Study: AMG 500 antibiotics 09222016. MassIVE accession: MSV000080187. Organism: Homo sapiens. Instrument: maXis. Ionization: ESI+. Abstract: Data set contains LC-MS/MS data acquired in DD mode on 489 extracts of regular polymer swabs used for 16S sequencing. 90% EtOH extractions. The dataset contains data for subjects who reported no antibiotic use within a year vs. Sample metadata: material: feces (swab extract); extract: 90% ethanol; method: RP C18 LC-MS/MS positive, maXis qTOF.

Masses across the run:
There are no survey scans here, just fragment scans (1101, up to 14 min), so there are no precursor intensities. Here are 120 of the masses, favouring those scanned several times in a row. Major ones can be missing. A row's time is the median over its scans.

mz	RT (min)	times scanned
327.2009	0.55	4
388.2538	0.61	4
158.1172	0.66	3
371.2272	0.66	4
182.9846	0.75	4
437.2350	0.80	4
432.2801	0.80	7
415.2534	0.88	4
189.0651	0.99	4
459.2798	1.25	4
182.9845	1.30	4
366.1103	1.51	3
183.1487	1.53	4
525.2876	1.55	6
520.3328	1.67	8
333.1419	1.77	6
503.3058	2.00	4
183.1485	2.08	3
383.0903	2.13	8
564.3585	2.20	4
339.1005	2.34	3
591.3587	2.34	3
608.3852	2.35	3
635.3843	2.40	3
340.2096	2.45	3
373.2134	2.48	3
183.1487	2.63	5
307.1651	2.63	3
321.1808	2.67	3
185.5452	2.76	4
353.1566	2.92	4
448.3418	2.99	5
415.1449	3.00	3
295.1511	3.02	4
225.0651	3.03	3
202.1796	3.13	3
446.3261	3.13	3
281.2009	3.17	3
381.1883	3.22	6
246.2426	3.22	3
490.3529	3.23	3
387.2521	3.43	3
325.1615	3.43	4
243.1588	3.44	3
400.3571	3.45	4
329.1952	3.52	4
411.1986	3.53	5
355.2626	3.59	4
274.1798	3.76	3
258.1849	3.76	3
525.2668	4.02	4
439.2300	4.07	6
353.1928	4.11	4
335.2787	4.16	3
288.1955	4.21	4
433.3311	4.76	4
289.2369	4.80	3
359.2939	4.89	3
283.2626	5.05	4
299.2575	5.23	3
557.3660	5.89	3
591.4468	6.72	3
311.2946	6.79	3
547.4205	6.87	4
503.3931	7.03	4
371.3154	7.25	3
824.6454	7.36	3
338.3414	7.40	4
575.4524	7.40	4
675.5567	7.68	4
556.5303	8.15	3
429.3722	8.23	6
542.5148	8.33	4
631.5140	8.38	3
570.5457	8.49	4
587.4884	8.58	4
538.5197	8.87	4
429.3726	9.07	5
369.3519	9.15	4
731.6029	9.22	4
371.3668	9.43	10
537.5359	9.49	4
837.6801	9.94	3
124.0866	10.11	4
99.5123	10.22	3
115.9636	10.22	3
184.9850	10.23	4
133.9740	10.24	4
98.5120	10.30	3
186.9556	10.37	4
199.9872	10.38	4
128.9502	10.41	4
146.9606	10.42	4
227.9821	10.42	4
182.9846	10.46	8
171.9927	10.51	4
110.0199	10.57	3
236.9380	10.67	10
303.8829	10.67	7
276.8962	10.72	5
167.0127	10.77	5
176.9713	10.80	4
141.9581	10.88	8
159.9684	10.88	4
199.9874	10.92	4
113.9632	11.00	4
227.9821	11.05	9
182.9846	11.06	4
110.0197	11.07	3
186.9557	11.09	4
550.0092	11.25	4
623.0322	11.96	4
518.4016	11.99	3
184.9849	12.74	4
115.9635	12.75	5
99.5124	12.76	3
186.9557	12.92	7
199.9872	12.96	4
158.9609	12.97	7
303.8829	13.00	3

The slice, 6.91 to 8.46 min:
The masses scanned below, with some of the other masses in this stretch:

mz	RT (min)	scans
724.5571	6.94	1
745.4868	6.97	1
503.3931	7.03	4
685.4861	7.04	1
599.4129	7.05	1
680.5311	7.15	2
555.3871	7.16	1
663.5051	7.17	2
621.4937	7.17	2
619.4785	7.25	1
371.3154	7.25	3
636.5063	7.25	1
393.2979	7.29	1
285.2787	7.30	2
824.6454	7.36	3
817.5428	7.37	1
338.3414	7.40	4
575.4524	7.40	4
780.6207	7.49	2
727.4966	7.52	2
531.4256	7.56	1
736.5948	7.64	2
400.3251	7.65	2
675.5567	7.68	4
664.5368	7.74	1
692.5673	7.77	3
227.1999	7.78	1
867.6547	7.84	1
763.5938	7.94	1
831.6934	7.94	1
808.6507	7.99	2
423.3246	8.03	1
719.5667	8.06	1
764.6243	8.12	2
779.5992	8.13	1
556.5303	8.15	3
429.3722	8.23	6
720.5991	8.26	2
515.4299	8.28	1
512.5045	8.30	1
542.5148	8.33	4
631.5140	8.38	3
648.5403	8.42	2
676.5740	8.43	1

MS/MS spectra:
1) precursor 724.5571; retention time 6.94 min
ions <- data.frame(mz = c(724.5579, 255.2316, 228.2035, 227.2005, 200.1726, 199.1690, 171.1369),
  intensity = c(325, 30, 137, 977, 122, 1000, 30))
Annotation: [M+NH4]+ of C38H74O11; probably CCCCCCCCCCCC(=O)OCCOCCOCCOCCOCCOCCOCCOCCOC(=O)CCCCCCCCC or a near isomer. Confidence 0.72. Likely class: Glycerolipids.

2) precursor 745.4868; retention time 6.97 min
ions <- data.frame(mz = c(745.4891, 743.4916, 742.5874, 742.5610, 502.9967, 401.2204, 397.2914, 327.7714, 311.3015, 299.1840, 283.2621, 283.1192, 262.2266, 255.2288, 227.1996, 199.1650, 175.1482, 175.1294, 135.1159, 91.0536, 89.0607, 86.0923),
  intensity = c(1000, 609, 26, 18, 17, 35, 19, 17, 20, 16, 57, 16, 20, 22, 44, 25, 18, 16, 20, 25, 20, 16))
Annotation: Elutes with scan 1, and the two masses fit one molecule, C38H74O11, as [M+NH4]+ there and [M+K]+ here. The ion is then C38H74KO11+.

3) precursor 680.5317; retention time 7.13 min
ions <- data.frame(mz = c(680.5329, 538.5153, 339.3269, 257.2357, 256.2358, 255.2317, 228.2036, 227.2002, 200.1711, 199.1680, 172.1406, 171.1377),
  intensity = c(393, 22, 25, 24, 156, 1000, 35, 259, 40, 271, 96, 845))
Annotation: Likely formula C36H70O10 ([M+NH4]+, ion C36H74NO10+). Confidence 0.98.
Possible structures for C36H70O10 [M+NH4]+ (probability): 0.20 CCCCCCCCCCCCCC(=O)OCCOCCOCCOCCOCCOCCOCCOC(=O)CCCCCCC (in silico) | 0.80 something else

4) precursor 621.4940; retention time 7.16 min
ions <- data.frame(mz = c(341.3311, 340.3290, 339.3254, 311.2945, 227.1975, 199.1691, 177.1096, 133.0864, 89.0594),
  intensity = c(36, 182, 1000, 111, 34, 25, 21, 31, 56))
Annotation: Likely formula C34H68O9 ([M+H]+, ion C34H69O9+). Confidence 0.92.
Possible structures for C34H68O9 [M+H]+ (probability): 0.20 CCCCCCCCCCCCCCCCCCCC(=O)OCCOCCOCCOCCOCCOCCOCCO (in silico) | 0.80 something else

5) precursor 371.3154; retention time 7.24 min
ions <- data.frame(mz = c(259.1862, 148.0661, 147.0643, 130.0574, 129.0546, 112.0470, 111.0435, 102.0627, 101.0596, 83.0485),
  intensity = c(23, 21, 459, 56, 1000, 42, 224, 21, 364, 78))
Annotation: Tentative: Di(2-ethylhexyl) adipate (C22H42O4, [M+H]+), CCCCC(CC)COC(=O)CCCCC(=O)OCC(CC)CCCC, or a close isomer.

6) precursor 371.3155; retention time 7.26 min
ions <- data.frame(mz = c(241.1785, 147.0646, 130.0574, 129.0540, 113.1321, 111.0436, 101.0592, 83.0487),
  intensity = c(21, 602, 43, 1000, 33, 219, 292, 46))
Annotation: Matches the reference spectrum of Di(2-ethylhexyl) adipate. Formula C22H42O4, ion [M+H]+, structure CCCCC(CC)COC(=O)CCCCC(=O)OCC(CC)CCCC.

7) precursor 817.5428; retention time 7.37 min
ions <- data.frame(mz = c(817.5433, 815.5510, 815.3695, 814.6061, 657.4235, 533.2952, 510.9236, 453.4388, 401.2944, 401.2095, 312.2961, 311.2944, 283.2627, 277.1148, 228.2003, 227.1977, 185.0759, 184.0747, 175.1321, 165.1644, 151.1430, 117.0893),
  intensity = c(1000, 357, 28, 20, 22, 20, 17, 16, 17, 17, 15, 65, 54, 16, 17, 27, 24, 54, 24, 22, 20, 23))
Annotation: Ion formula probably C42H82KO12+. This ion alone may not settle the call.

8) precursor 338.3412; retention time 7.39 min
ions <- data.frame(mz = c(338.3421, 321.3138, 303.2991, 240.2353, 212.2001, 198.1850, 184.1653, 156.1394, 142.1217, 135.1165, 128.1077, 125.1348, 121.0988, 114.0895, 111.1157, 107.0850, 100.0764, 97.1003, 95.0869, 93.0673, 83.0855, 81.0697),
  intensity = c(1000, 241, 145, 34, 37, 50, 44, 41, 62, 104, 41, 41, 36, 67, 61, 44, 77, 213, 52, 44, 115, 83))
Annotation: Likely formula C22H43NO ([M+H]+, ion C22H44NO+). Confidence 0.96. Likely class: Fatty Acyls.

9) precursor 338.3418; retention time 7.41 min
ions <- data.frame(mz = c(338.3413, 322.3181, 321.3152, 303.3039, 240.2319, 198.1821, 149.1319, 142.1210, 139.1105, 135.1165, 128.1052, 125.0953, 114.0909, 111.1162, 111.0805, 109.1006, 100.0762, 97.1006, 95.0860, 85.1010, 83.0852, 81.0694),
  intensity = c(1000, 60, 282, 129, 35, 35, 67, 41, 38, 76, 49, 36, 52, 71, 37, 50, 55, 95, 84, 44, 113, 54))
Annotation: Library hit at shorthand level: FA 22:1 amide | C22H43NO | [M+H]+.

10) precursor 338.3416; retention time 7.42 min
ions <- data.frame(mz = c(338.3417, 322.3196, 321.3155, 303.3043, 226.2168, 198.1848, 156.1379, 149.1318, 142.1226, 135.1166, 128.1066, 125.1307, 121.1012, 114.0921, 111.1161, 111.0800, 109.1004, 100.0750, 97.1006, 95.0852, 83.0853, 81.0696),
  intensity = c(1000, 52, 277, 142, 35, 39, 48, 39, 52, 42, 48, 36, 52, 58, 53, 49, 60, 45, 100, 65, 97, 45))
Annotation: FA 22:1 amide, C22H43NO, [M+H]+ (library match).

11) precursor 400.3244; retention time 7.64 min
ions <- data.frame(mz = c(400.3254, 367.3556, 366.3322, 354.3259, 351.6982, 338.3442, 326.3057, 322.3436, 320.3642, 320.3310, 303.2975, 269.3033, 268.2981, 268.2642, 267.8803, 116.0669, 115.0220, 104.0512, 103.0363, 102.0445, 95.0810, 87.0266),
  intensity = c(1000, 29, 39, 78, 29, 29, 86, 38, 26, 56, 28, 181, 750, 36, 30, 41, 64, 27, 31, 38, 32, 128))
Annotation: Tentative formulas, best first: C23H46NO2S+, score 0.47.

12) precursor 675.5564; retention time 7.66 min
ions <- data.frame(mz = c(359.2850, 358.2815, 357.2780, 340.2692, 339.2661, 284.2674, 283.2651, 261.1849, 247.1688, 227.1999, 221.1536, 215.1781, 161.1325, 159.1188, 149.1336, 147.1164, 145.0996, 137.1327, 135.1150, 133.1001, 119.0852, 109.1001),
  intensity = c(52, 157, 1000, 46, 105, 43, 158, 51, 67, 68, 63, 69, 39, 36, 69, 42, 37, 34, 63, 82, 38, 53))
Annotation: The ion is C42H75O6+. Confidence 0.90. Likely class: Steroids and steroid derivatives.

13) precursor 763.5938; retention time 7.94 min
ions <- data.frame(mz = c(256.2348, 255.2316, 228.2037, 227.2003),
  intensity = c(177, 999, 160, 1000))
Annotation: Ion formula probably C42H83O11+. This ion alone may not settle the call. Confidence 0.74.

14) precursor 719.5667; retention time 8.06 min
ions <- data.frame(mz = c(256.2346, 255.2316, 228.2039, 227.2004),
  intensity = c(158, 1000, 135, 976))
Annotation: Ion formula probably C40H79O10+. This ion alone may not settle the call. Confidence 0.50.

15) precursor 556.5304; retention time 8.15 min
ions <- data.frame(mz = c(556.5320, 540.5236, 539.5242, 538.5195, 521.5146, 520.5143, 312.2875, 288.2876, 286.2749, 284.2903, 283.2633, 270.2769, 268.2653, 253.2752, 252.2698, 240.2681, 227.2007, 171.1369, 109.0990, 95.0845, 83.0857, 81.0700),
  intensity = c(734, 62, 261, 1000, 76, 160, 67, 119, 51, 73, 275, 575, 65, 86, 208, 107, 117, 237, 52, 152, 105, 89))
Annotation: Likely formula C34H69NO4 ([M+H]+, ion C34H70NO4+). Confidence 0.96. Likely class: Sphingolipids.

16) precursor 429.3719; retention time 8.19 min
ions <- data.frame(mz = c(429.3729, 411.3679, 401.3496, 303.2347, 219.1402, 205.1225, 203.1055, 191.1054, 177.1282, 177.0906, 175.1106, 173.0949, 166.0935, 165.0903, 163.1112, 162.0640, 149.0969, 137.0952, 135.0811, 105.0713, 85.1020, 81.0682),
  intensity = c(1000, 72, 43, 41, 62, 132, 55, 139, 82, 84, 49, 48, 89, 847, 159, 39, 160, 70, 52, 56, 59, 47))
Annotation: The ion is C29H49O2+. Confidence 0.96. Likely class: Prenol lipids.

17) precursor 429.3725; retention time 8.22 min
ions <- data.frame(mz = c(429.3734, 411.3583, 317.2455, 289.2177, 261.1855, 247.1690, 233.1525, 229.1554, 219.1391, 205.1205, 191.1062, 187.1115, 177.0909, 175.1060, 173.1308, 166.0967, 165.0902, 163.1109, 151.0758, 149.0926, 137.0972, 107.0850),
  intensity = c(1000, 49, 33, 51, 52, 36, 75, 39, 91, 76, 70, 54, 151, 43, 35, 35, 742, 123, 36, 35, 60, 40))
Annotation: The ion is C29H49O2+. Confidence 0.99.

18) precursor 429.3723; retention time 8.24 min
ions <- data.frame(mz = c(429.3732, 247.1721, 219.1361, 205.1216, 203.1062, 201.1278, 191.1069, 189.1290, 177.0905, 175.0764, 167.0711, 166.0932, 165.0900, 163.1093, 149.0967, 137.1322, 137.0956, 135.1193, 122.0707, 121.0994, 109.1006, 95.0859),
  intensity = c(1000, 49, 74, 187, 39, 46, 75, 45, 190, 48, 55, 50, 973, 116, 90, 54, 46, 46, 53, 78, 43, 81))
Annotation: The ion is C29H49O2+. Confidence 0.99. Likely class: Prenol lipids.
Possible structures (probability): 0.12 Cc1c(C)c2c(c(C)c1O)C=CC(C)(CCCC(C)CCCC(C)CCCC(C)C)O2 as [M+H]+ | 0.09 Tocopherylquinone, CC1=C(C)C(=O)C(CCC(C)(O)CCCC(C)CCCC(C)CCCC(C)C)=C(C)C1=O as [M+H-H2O]+ | 0.04 Cc1c(C)c2c(c(C)c1O)CCC(C)(CCCC(C)CCCC(C)CCCC(C)(C)O)O2 as [M+H-H2O]+ | 0.03 13-hydroxy-alpha-tocopherol, Cc1c(C)c2c(c(C)c1O)CCC(C)(CCCC(C)CCCC(C)CCCC(C)CO)O2 as [M+H-H2O]+ | 0.72 something else

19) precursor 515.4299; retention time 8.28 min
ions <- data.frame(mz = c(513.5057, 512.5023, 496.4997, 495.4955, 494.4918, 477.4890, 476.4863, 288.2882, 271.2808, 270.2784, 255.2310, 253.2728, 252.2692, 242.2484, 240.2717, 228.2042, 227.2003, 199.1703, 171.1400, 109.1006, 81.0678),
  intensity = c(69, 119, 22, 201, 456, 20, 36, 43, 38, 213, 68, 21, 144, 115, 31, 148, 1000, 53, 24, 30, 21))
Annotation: Ion formula probably C30H59O6+. Much of the strong signal is not assigned to this ion.

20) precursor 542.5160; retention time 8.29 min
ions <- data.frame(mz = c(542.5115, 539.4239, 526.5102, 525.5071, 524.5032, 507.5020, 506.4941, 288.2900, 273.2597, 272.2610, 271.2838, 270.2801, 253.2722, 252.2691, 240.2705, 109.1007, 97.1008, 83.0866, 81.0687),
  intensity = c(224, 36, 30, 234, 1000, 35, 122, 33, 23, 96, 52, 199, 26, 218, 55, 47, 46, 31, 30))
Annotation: Likely formula C33H67NO4 ([M+H]+, ion C33H68NO4+). Confidence 0.99. Likely class: Sphingolipids.

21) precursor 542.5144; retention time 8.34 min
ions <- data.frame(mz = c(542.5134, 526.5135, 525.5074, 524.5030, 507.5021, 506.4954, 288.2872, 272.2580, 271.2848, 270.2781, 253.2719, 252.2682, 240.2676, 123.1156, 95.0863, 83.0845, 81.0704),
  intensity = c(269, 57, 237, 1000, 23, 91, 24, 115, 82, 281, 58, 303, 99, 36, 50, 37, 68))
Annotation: Likely formula C33H67NO4 ([M+H]+, ion C33H68NO4+). Confidence 1.00. Likely class: Sphingolipids.

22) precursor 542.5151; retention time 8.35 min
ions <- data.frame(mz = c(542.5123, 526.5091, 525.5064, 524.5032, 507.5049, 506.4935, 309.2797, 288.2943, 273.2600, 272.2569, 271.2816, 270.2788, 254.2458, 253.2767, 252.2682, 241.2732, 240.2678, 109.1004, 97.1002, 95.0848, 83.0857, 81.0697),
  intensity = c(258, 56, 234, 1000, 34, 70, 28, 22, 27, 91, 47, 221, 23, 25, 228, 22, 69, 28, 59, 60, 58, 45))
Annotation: Likely formula C33H67NO4 ([M+H]+, ion C33H68NO4+). Confidence 0.99. Likely class: Sphingolipids.

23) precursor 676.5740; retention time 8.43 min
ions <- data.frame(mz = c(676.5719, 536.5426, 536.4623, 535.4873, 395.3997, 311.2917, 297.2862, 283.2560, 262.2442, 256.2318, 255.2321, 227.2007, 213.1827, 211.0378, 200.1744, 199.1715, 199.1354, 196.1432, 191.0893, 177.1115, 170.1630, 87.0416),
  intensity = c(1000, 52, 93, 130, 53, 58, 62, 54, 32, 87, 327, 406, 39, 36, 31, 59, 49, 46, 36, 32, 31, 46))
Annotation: No confident match or formula.

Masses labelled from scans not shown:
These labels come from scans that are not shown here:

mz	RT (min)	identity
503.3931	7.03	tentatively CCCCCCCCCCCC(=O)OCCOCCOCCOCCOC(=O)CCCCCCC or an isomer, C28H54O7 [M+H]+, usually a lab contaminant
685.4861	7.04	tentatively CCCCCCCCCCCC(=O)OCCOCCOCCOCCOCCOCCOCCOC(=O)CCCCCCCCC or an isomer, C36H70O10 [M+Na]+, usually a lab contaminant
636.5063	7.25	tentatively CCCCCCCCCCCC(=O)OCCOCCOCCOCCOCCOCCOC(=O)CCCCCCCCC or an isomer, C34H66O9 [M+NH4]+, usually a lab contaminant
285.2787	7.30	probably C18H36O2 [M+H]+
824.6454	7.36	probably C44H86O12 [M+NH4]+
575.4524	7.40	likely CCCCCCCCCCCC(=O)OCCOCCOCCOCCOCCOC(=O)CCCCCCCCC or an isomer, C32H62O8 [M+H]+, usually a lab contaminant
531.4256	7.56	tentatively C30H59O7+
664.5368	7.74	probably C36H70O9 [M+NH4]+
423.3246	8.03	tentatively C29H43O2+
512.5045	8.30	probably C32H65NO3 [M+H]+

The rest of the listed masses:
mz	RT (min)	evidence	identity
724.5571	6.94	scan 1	likely CCCCCCCCCCCC(=O)OCCOCCOCCOCCOCCOCCOCCOCCOC(=O)CCCCCCCCC or an isomer, C38H74O11 [M+NH4]+, usually a lab contaminant
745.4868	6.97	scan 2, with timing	probably [M+K]+ of the molecule that gives 724.5571 (C38H74O11), usually a lab contaminant
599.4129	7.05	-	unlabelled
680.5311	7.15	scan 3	probably C36H70O10 [M+NH4]+
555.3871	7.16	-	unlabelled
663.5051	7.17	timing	probably [M+H]+ of the molecule that gives 680.5311 (C36H70O10)
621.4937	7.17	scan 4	probably C34H68O9 [M+H]+
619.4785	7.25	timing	probably [M+H]+ of the molecule that gives 636.5063 (C34H66O9), usually a lab contaminant
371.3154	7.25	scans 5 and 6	putatively Di(2-ethylhexyl) adipate, C22H42O4 [M+H]+, usually a lab contaminant
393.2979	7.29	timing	probably [M+Na]+ of the molecule that gives 371.3154 (putatively Di(2-ethylhexyl) adipate), usually a lab contaminant
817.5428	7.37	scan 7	tentatively C42H82KO12+
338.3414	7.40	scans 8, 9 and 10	putatively FA 22:1 amide, C22H43NO [M+H]+, usually a lab contaminant
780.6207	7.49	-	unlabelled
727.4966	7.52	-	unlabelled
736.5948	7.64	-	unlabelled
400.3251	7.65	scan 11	unlabelled
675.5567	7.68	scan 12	C42H75O6+
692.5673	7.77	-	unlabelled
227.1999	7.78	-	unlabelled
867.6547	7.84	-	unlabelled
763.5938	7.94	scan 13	tentatively C42H83O11+
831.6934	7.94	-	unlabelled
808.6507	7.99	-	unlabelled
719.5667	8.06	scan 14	tentatively C40H79O10+
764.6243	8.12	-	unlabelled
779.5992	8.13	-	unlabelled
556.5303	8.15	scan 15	probably C34H69NO4 [M+H]+
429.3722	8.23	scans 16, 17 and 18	C29H49O2+
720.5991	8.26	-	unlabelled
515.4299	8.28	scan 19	tentatively C30H59O6+ (the spectrum may be mixed)
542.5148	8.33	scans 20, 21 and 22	probably C33H67NO4 [M+H]+
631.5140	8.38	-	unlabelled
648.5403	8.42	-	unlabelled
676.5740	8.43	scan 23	unlabelled

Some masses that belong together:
- At 6.94 min, 2 masses probably come from one molecule, likely CCCCCCCCCCCC(=O)OCCOCCOCCOCCOCCOCCOCCOCCOC(=O)CCCCCCCCC or an isomer (C38H74O11), usually a lab contaminant: 724.5571 [M+NH4]+ and 745.4868 [M+K]+.
- At 7.15 min, 2 masses probably come from one molecule, C36H70O10: 680.5311 [M+NH4]+ and 663.5051 [M+H]+.
- At 7.25 min, 2 masses probably come from one molecule, putatively Di(2-ethylhexyl) adipate (C22H42O4), usually a lab contaminant: 371.3154 [M+H]+ and 393.2979 [M+Na]+.
- At 7.25 min, 2 masses probably come from one molecule, tentatively CCCCCCCCCCCC(=O)OCCOCCOCCOCCOCCOCCOC(=O)CCCCCCCCC or an isomer (C34H66O9), usually a lab contaminant: 636.5063 [M+NH4]+ and 619.4785 [M+H]+.